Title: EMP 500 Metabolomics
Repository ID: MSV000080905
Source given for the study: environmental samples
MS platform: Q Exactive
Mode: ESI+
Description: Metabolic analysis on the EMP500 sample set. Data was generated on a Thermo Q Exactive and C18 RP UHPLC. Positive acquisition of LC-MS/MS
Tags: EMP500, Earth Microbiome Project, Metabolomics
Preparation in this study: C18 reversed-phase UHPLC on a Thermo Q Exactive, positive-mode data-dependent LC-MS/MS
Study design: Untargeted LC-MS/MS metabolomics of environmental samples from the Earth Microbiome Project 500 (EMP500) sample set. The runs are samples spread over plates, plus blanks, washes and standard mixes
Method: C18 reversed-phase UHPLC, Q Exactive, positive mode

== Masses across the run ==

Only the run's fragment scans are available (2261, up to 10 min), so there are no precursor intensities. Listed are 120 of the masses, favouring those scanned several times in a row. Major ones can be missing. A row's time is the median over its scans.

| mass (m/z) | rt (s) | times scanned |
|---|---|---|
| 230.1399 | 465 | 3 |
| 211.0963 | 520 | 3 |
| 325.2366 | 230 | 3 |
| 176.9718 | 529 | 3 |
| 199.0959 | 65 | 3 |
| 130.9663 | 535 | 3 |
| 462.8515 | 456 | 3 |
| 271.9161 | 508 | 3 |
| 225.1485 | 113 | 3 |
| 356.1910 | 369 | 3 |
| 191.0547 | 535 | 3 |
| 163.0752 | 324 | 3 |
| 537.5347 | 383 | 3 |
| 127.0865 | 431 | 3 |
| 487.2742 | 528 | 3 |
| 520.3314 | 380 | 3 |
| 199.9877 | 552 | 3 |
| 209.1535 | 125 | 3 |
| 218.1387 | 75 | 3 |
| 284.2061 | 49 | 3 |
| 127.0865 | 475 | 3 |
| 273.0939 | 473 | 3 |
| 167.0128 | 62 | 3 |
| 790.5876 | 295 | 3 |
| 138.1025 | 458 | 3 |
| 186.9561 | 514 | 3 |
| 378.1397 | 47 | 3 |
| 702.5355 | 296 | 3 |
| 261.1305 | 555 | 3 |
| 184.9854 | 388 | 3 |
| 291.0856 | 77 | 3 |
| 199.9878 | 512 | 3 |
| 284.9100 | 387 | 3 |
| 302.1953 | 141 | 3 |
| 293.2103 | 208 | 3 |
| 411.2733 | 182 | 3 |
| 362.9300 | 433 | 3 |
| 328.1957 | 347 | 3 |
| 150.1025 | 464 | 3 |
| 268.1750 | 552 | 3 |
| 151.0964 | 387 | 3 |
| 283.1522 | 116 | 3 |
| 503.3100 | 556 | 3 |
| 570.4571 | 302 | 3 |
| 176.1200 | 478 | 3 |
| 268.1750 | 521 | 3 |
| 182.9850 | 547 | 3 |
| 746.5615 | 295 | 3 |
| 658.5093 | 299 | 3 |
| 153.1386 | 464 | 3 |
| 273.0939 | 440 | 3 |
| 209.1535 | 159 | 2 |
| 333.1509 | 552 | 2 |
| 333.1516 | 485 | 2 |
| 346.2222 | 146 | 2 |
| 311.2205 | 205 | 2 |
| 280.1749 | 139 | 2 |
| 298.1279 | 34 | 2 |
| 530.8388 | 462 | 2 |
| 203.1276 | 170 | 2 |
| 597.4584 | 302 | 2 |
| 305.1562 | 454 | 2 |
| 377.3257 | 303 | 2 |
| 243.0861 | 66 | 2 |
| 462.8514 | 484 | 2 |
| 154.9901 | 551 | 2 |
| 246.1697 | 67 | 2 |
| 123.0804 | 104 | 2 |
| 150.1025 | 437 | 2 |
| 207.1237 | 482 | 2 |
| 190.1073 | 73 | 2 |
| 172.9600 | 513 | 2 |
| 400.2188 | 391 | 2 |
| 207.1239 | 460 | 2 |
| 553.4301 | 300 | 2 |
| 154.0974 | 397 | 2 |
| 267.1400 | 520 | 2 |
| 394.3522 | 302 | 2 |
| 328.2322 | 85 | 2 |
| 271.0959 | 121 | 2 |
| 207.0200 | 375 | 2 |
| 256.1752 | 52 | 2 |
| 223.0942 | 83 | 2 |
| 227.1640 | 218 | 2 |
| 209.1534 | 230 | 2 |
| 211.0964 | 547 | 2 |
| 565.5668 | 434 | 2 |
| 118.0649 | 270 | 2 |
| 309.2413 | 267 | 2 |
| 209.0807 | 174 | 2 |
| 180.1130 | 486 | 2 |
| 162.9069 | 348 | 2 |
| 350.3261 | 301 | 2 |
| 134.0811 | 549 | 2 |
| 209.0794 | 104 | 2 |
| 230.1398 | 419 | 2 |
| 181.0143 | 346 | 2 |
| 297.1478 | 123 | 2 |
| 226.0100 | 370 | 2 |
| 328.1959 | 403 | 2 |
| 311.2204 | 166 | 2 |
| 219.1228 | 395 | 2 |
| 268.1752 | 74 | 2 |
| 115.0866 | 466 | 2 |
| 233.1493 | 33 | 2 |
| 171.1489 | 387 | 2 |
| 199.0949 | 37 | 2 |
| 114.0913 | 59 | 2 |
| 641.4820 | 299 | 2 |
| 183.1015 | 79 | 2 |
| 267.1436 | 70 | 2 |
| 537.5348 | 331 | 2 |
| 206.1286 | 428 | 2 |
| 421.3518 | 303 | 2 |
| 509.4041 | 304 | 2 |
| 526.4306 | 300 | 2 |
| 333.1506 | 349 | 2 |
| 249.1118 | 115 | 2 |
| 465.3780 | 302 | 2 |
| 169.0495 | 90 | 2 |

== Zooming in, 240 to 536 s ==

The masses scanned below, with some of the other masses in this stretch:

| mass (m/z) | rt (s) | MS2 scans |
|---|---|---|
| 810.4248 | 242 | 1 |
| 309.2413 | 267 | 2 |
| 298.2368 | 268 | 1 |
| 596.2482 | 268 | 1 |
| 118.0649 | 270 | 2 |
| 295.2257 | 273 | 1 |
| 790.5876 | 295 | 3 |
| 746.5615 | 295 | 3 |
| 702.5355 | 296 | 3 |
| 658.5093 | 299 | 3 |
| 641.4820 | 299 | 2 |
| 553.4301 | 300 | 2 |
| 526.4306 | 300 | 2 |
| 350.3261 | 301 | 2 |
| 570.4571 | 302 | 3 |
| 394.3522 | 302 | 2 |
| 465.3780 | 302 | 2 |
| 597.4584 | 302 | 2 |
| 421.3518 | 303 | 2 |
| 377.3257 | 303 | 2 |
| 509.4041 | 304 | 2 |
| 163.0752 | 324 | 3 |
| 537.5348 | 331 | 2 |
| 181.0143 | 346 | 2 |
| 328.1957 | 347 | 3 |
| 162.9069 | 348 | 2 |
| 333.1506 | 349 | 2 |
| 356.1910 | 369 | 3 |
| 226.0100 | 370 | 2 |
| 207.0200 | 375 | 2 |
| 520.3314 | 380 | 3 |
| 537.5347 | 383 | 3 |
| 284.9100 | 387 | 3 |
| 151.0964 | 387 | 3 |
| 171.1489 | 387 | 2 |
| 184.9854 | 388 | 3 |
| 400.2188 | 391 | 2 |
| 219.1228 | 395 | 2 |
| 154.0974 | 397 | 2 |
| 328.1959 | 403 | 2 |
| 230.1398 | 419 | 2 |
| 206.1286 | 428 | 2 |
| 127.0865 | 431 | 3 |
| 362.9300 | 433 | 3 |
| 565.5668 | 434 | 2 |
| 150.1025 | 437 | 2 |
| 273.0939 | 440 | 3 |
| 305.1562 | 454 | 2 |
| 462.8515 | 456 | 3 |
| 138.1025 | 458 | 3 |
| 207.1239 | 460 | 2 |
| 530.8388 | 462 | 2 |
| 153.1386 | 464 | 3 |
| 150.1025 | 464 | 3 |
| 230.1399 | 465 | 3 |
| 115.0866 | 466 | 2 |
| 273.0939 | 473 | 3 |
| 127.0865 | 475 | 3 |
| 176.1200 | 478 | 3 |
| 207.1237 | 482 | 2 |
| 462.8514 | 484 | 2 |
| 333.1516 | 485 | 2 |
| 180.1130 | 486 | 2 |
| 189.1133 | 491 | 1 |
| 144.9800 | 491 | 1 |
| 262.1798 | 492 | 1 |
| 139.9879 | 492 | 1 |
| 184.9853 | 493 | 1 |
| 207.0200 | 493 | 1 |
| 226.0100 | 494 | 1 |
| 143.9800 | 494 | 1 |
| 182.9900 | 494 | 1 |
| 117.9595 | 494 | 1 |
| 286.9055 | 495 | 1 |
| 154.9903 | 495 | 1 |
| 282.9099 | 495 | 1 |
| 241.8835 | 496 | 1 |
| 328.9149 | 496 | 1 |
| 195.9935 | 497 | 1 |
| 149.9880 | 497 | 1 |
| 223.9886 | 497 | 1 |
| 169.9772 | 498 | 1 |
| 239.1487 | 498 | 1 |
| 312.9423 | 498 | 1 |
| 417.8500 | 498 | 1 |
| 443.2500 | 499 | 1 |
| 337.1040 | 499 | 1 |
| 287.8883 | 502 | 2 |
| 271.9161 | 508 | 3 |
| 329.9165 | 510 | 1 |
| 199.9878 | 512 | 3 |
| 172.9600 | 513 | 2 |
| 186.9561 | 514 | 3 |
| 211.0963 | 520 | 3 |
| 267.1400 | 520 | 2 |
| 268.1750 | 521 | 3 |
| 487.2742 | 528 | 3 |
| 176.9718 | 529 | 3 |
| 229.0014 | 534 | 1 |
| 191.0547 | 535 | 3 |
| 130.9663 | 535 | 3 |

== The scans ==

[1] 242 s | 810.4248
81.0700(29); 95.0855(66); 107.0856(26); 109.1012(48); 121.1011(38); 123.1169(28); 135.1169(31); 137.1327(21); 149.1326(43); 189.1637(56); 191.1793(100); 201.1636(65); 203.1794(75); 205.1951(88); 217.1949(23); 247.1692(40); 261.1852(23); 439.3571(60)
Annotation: Peaks explained: 205.1951 C15H25+, 203.1794 C15H23+, 191.1793 C14H23+. C41H64NO15+; most likely C41H60O15 as [M+NH4]+. No structure assigned. Confidence 0.70.
Possible structures for C41H60O15 [M+NH4]+ (probability):
- Betavulgaroside II, CC1(C)CCC2(C(=O)O)CCC3(C)C(=CCC4C5(C)CCC(OC6OC(C(=O)O)C7OC(O)(C(=O)O)C(OCC(=O)O)OC7C6O)C(C)(C)C5CCC43C)C2C1 0.19
- CC1(C)CCC2(C(=O)OC3OC(C(=O)O)C(O)C(O)C3O)CCC3(C)C(=CCC4C5(C)CCC(OC6OC(C(=O)O)C(=O)OC6O)C(C)(C)C5CCC43C)C2C1 (in silico) 0.04
- other 0.77

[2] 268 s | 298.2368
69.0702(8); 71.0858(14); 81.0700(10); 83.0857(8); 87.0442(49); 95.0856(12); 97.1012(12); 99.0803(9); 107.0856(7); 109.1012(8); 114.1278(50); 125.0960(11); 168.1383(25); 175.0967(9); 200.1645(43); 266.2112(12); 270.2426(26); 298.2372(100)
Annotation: Precursor loses CO to 270.2426, CH4O to 266.2112. Ion formula probably C17H32NO3+. This scan alone may not settle the call. Confidence 0.72.

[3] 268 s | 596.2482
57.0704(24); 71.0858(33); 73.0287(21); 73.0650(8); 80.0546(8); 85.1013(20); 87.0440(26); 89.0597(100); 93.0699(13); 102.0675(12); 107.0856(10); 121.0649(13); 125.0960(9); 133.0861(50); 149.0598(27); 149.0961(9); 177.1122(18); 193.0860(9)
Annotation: Ion formula probably C32H38NO10+. The call may need more than this one scan. Confidence 0.51.

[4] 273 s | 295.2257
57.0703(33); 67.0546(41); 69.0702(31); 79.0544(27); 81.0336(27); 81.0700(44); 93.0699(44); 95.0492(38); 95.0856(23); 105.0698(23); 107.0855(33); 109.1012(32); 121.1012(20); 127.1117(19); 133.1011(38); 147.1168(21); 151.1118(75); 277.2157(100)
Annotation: Precursor loses H2O to 277.2157. A weak lead: FA 18:3;O, C18H30O3, [M+H]+. Confidence 0.56.

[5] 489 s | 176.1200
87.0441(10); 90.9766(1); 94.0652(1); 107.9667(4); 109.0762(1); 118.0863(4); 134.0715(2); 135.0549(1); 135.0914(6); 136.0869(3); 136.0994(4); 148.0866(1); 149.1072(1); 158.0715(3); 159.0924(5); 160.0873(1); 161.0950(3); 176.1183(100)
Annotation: Assigned ions: 159.0924 C10H11N2+, 136.0869 C7H10N3+, 135.0914 C8H11N2+, 134.0715 C7H8N3+. Ion formula probably C10H14N3+. Confidence 0.84.

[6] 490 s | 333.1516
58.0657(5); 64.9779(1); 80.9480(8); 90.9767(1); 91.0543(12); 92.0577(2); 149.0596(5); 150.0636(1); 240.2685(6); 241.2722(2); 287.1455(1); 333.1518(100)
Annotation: Ion formula C13H26NaO8+; adduct and structure open. Another ion of the same compound would help confirm this.

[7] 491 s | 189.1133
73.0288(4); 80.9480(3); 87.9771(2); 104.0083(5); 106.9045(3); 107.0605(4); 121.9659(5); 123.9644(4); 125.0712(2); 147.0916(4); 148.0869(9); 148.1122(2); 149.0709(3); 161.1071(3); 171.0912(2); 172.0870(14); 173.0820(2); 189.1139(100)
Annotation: Precursor loses NH3 to 172.0870. Ion formula C10H13N4+; adduct and structure open.

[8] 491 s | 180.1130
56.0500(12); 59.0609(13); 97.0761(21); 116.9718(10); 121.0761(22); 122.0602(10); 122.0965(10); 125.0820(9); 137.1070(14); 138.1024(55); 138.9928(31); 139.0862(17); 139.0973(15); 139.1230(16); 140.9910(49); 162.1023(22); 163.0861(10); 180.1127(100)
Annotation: Precursor loses NH3 to 163.0861, H2O to 162.1023, C2H2O to 138.1024, HNCO to 137.1070. Ion formula probably C9H14N3O+. Confidence 0.79.

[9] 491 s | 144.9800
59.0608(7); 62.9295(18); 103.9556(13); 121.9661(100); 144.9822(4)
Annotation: Reads as inorganic or metal-containing ion. This scan alone may not settle the call. Confidence 0.78.

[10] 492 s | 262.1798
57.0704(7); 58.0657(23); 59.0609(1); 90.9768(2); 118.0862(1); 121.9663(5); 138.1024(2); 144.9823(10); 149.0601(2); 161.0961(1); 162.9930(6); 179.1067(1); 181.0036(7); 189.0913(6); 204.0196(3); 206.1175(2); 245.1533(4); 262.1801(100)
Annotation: Precursor loses NH3 to 245.1533. C16H24NO2+; most likely C16H23NO2 as [M+H]+. No structure assigned. This scan alone may not settle the call. Confidence 0.77.

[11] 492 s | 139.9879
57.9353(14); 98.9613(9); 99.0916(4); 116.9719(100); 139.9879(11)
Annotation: Probably not a sample metabolite as such: nickel adduct ion, NiC4H6N2+. Confidence 0.60.

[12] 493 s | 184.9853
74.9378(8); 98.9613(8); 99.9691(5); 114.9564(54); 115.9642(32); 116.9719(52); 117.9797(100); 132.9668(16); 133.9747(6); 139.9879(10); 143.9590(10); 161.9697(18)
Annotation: Reads as inorganic or metal-containing ion. Confidence 0.80.

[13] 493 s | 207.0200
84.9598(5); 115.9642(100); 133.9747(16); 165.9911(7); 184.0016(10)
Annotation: Reads as inorganic or metal-containing ion. This scan alone may not settle the call. Confidence 0.78.

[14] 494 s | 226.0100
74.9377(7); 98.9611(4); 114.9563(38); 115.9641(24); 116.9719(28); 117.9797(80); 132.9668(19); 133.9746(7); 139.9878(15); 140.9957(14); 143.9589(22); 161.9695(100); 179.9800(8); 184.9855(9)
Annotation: Reads as inorganic or metal-containing ion. Confidence 0.80.

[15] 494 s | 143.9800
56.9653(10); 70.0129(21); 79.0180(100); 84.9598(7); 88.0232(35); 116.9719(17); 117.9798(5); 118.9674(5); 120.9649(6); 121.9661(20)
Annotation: Reads as inorganic or metal-containing ion. Confidence 0.80.

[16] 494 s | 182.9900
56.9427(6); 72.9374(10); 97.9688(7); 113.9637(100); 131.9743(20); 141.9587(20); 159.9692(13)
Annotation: Reads as inorganic or metal-containing ion. Confidence 0.80.

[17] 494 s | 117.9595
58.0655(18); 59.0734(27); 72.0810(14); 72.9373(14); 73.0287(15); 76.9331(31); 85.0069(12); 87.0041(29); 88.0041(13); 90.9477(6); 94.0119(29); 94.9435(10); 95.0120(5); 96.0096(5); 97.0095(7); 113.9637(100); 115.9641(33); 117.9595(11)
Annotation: Precursor loses CH3NO to 72.9373. Formula: undetermined. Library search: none.

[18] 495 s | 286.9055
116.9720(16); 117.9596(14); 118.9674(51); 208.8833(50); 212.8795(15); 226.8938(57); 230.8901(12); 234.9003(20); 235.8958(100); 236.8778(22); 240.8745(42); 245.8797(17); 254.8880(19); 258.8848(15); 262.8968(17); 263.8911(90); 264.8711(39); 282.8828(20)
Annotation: Reads as inorganic or metal-containing ion. Confidence 0.80.

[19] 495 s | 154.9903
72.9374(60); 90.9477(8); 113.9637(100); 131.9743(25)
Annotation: Reads as inorganic or metal-containing ion. Confidence 0.80.

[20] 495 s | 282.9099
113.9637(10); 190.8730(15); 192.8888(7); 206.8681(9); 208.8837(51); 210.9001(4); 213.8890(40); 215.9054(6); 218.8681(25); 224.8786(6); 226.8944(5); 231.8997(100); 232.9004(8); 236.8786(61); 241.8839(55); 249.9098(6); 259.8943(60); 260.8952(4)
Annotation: Reads as inorganic or metal-containing ion. Confidence 0.80.

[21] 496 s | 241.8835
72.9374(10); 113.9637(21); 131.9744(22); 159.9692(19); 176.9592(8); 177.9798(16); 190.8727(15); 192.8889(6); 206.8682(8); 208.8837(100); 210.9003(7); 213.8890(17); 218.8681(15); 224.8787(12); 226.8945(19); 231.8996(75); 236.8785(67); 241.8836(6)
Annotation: Reads as inorganic or metal-containing ion. Confidence 0.80.

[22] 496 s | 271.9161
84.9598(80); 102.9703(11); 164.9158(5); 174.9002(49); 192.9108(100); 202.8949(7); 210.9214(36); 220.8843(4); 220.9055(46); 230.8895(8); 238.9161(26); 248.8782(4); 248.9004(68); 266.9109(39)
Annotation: Reads as inorganic or metal-containing ion. Confidence 0.80.

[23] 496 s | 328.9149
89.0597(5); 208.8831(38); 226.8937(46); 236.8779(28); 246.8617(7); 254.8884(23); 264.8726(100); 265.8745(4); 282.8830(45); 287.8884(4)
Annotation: Reads as inorganic or metal-containing ion. Confidence 0.80.

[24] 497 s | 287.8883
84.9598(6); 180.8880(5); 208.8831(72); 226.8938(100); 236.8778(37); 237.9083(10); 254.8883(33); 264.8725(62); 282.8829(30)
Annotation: Reads as inorganic or metal-containing ion. Confidence 0.80.

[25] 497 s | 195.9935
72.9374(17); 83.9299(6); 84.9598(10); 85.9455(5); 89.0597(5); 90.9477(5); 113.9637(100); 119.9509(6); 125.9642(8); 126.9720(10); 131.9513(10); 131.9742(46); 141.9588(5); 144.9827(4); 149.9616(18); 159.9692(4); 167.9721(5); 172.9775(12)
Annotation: Reads as inorganic or metal-containing ion. Confidence 0.80.

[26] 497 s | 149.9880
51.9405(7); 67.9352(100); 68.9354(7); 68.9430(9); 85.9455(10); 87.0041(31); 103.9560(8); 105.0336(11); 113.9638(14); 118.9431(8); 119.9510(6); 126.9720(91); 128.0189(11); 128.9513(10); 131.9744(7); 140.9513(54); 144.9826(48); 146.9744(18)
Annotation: Reads as inorganic or metal-containing ion. Confidence 0.80.

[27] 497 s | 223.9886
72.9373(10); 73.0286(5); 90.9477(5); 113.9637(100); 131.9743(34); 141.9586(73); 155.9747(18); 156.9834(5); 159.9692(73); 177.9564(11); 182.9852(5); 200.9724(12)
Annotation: Reads as inorganic or metal-containing ion. Confidence 0.80.

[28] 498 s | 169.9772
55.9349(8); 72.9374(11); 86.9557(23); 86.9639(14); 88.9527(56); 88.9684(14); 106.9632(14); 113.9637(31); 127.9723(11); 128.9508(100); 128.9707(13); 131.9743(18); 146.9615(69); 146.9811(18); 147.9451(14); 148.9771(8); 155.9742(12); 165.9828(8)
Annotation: Reads as inorganic or metal-containing ion. Confidence 0.80.

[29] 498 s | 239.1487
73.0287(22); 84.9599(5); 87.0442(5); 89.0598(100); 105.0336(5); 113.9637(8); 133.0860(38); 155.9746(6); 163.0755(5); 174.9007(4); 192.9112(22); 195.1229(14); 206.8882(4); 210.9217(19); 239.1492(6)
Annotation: Fragments: 195.1229 C8H19O5+, 133.0860 C6H13O3+, 89.0598 C4H9O2+, 73.0287 C3H5O2+. Likely pentaethylene glycol, OCCOCCOCCOCCOCCO (C10H22O6, [M+H]+). Confidence 0.83. Class: Organooxygen compounds.
Possible structures for C10H22O6 [M+H]+ (probability):
- pentaethylene glycol, OCCOCCOCCOCCOCCO 0.83
- other 0.17

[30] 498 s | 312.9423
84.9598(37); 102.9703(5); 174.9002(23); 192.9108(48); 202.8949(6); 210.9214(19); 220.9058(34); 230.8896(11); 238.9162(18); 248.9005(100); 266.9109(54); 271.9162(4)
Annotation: Reads as inorganic or metal-containing ion. Confidence 0.80.

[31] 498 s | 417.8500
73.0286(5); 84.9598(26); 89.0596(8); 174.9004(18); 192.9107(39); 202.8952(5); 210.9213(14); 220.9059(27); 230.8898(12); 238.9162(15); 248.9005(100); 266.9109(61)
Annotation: Reads as inorganic or metal-containing ion. Confidence 0.80.

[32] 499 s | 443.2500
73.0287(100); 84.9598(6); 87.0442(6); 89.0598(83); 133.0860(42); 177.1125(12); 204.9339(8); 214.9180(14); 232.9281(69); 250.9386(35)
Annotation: Ion formula probably C19H39O11+. Confidence 0.55.
Possible structures for C19H38O11 [M+H]+ (probability):
- O=COCCOCCOCCOCCOCCOCCOCCOCCOCCO (in silico) 0.14
- other 0.86

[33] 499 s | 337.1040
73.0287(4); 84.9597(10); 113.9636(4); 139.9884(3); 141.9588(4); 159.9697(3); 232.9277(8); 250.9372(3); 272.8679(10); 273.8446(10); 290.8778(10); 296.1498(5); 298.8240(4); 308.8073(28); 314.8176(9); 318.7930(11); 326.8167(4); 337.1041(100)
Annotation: Ion formula probably C18H18NaO5+. Another ion of the same compound would help confirm this.

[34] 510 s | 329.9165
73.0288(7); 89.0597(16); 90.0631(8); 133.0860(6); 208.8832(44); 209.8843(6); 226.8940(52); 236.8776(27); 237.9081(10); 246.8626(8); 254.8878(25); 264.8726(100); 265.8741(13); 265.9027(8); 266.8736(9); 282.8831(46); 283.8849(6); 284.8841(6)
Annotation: Reads as inorganic or metal-containing ion. Confidence 0.80.

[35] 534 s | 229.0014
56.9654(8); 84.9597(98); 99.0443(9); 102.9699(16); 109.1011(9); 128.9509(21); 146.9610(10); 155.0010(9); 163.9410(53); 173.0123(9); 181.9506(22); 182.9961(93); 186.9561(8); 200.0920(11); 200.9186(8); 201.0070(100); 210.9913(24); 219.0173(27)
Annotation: Probably not a sample metabolite as such: calcium adduct ion, CaC7H9O6+. Confidence 0.66.

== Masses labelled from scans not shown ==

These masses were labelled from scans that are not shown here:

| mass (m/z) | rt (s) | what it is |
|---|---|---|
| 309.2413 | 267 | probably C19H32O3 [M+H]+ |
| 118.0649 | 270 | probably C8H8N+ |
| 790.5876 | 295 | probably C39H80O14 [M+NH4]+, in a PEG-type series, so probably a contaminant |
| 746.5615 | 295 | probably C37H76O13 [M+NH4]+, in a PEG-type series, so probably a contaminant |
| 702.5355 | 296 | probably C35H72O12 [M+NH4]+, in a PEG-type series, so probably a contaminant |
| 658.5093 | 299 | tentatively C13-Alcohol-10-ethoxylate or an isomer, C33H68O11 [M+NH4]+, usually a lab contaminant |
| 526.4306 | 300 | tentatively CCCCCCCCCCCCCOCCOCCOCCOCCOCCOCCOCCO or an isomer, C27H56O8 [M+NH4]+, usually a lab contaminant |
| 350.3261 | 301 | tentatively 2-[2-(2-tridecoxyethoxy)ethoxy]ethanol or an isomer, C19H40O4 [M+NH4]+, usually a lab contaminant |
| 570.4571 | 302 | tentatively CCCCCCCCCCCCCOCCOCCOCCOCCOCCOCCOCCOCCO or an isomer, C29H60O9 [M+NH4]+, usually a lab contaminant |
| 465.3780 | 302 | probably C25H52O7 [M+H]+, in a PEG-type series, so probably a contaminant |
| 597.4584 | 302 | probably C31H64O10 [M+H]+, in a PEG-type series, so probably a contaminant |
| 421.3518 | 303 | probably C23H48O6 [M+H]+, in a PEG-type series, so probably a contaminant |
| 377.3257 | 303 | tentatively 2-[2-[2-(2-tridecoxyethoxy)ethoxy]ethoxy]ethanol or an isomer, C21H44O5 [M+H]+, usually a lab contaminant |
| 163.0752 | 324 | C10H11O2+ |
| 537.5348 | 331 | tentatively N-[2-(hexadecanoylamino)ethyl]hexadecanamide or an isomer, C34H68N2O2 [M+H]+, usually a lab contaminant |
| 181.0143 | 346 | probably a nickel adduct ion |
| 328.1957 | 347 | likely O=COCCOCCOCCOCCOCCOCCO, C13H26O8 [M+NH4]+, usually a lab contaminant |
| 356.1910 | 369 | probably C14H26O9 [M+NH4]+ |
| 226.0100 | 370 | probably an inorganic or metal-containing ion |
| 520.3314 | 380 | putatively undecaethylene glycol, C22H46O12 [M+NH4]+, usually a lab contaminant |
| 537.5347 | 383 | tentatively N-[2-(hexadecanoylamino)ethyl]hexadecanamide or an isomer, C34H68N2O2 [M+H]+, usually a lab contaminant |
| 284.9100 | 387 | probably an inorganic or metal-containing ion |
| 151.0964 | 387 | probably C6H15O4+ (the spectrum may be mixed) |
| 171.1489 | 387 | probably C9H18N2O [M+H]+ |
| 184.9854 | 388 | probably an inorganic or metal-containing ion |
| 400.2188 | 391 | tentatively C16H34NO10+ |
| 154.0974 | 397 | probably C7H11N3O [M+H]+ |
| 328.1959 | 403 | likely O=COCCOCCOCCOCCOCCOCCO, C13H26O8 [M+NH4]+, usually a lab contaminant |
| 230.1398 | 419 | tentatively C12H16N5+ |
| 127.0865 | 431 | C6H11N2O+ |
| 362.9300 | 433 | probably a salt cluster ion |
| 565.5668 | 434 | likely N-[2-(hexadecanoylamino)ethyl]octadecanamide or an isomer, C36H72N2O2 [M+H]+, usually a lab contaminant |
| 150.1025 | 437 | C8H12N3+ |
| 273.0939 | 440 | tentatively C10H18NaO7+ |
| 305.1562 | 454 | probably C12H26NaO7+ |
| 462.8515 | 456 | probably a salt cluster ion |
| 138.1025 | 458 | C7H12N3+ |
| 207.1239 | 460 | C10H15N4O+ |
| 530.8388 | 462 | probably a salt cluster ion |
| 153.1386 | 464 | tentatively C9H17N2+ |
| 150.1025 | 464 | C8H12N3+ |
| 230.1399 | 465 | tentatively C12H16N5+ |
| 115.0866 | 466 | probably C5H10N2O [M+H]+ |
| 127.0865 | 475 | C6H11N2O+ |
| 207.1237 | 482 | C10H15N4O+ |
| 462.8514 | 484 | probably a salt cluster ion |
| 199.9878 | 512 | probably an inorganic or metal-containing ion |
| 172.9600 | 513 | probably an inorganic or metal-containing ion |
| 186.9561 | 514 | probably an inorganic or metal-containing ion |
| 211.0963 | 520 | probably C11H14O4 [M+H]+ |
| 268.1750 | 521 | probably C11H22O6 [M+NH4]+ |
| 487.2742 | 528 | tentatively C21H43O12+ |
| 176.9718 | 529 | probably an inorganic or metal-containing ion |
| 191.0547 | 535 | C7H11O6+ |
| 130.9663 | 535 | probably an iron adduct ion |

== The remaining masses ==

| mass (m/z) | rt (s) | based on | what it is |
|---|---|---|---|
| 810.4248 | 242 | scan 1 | probably C41H60O15 [M+NH4]+ |
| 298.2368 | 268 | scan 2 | tentatively C17H32NO3+ |
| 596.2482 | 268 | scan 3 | tentatively C32H38NO10+ |
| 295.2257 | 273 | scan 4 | tentatively FA 18:3;O, C18H30O3 [M+H]+ |
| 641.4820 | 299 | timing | probably [M+H]+ of the molecule that gives 658.5093 (tentatively C13-Alcohol-10-ethoxylate or an isomer), usually a lab contaminant |
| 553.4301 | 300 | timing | probably [M+H]+ of the molecule that gives 570.4571 (tentatively CCCCCCCCCCCCCOCCOCCOCCOCCOCCOCCOCCOCCO or an isomer), usually a lab contaminant |
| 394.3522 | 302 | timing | probably [M+NH4]+ of the molecule that gives 377.3257 (C21H44O5), usually a lab contaminant |
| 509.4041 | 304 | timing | probably [M+H]+ of the molecule that gives 526.4306 (tentatively CCCCCCCCCCCCCOCCOCCOCCOCCOCCOCCOCCO or an isomer), usually a lab contaminant |
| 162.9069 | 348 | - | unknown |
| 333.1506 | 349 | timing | probably [M+Na]+ of the molecule that gives 328.1957 (likely O=COCCOCCOCCOCCOCCOCCO), usually a lab contaminant |
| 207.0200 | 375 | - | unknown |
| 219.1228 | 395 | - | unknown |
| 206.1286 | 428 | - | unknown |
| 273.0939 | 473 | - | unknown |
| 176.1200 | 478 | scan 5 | tentatively C10H14N3+ |
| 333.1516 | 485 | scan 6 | probably C13H26NaO8+ |
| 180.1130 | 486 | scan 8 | tentatively C9H14N3O+ |
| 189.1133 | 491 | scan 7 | probably C10H13N4+ |
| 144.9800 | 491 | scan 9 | probably an inorganic or metal-containing ion |
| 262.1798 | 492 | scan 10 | probably C16H23NO2 [M+H]+ |
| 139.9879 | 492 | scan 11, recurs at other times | probably a nickel adduct ion (perhaps background, or a peak's tail) |
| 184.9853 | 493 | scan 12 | probably an inorganic or metal-containing ion |
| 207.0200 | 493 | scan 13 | probably an inorganic or metal-containing ion |
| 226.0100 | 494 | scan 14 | probably an inorganic or metal-containing ion |
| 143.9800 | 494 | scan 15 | probably an inorganic or metal-containing ion |
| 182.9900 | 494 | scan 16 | probably an inorganic or metal-containing ion |
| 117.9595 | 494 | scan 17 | unknown |
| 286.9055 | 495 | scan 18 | probably an inorganic or metal-containing ion |
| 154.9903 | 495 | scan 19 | probably an inorganic or metal-containing ion |
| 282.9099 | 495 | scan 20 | probably an inorganic or metal-containing ion |
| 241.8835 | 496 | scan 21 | probably an inorganic or metal-containing ion |
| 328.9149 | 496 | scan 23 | probably an inorganic or metal-containing ion |
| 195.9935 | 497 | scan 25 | probably an inorganic or metal-containing ion |
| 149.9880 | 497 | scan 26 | probably an inorganic or metal-containing ion |
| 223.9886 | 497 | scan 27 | probably an inorganic or metal-containing ion |
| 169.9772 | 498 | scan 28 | probably an inorganic or metal-containing ion |
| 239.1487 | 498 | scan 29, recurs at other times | likely pentaethylene glycol, C10H22O6 [M+H]+, usually a lab contaminant (perhaps background, or a peak's tail) |
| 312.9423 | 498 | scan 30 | probably an inorganic or metal-containing ion |
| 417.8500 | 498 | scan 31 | probably an inorganic or metal-containing ion |
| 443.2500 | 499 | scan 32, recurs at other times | tentatively C19H39O11+ (perhaps background, or a peak's tail) |
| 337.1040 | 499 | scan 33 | tentatively C18H18NaO5+ |
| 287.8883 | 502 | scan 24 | probably an inorganic or metal-containing ion |
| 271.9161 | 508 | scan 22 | probably an inorganic or metal-containing ion |
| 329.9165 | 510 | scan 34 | probably an inorganic or metal-containing ion |
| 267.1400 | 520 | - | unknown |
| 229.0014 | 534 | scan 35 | probably a calcium adduct ion |

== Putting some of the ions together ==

- At 299 s, 2 masses probably come from one molecule, tentatively C13-Alcohol-10-ethoxylate or an isomer (C33H68O11), usually a lab contaminant: 658.5093 [M+NH4]+ and 641.4820 [M+H]+.
- At 300 s, 2 masses probably come from one molecule, tentatively CCCCCCCCCCCCCOCCOCCOCCOCCOCCOCCOCCO or an isomer (C27H56O8), usually a lab contaminant: 526.4306 [M+NH4]+ and 509.4041 [M+H]+.
- At 302 s, 2 masses probably come from one molecule, tentatively CCCCCCCCCCCCCOCCOCCOCCOCCOCCOCCOCCOCCO or an isomer (C29H60O9), usually a lab contaminant: 570.4571 [M+NH4]+ and 553.4301 [M+H]+.
- At 303 s, 2 masses probably come from one molecule, tentatively 2-[2-[2-(2-tridecoxyethoxy)ethoxy]ethoxy]ethanol or an isomer (C21H44O5), usually a lab contaminant: 377.3257 [M+H]+ and 394.3522 [M+NH4]+.
- At 347 s, 2 masses probably come from one molecule, likely O=COCCOCCOCCOCCOCCOCCO (C13H26O8), usually a lab contaminant: 328.1957 [M+NH4]+ and 333.1506 [M+Na]+.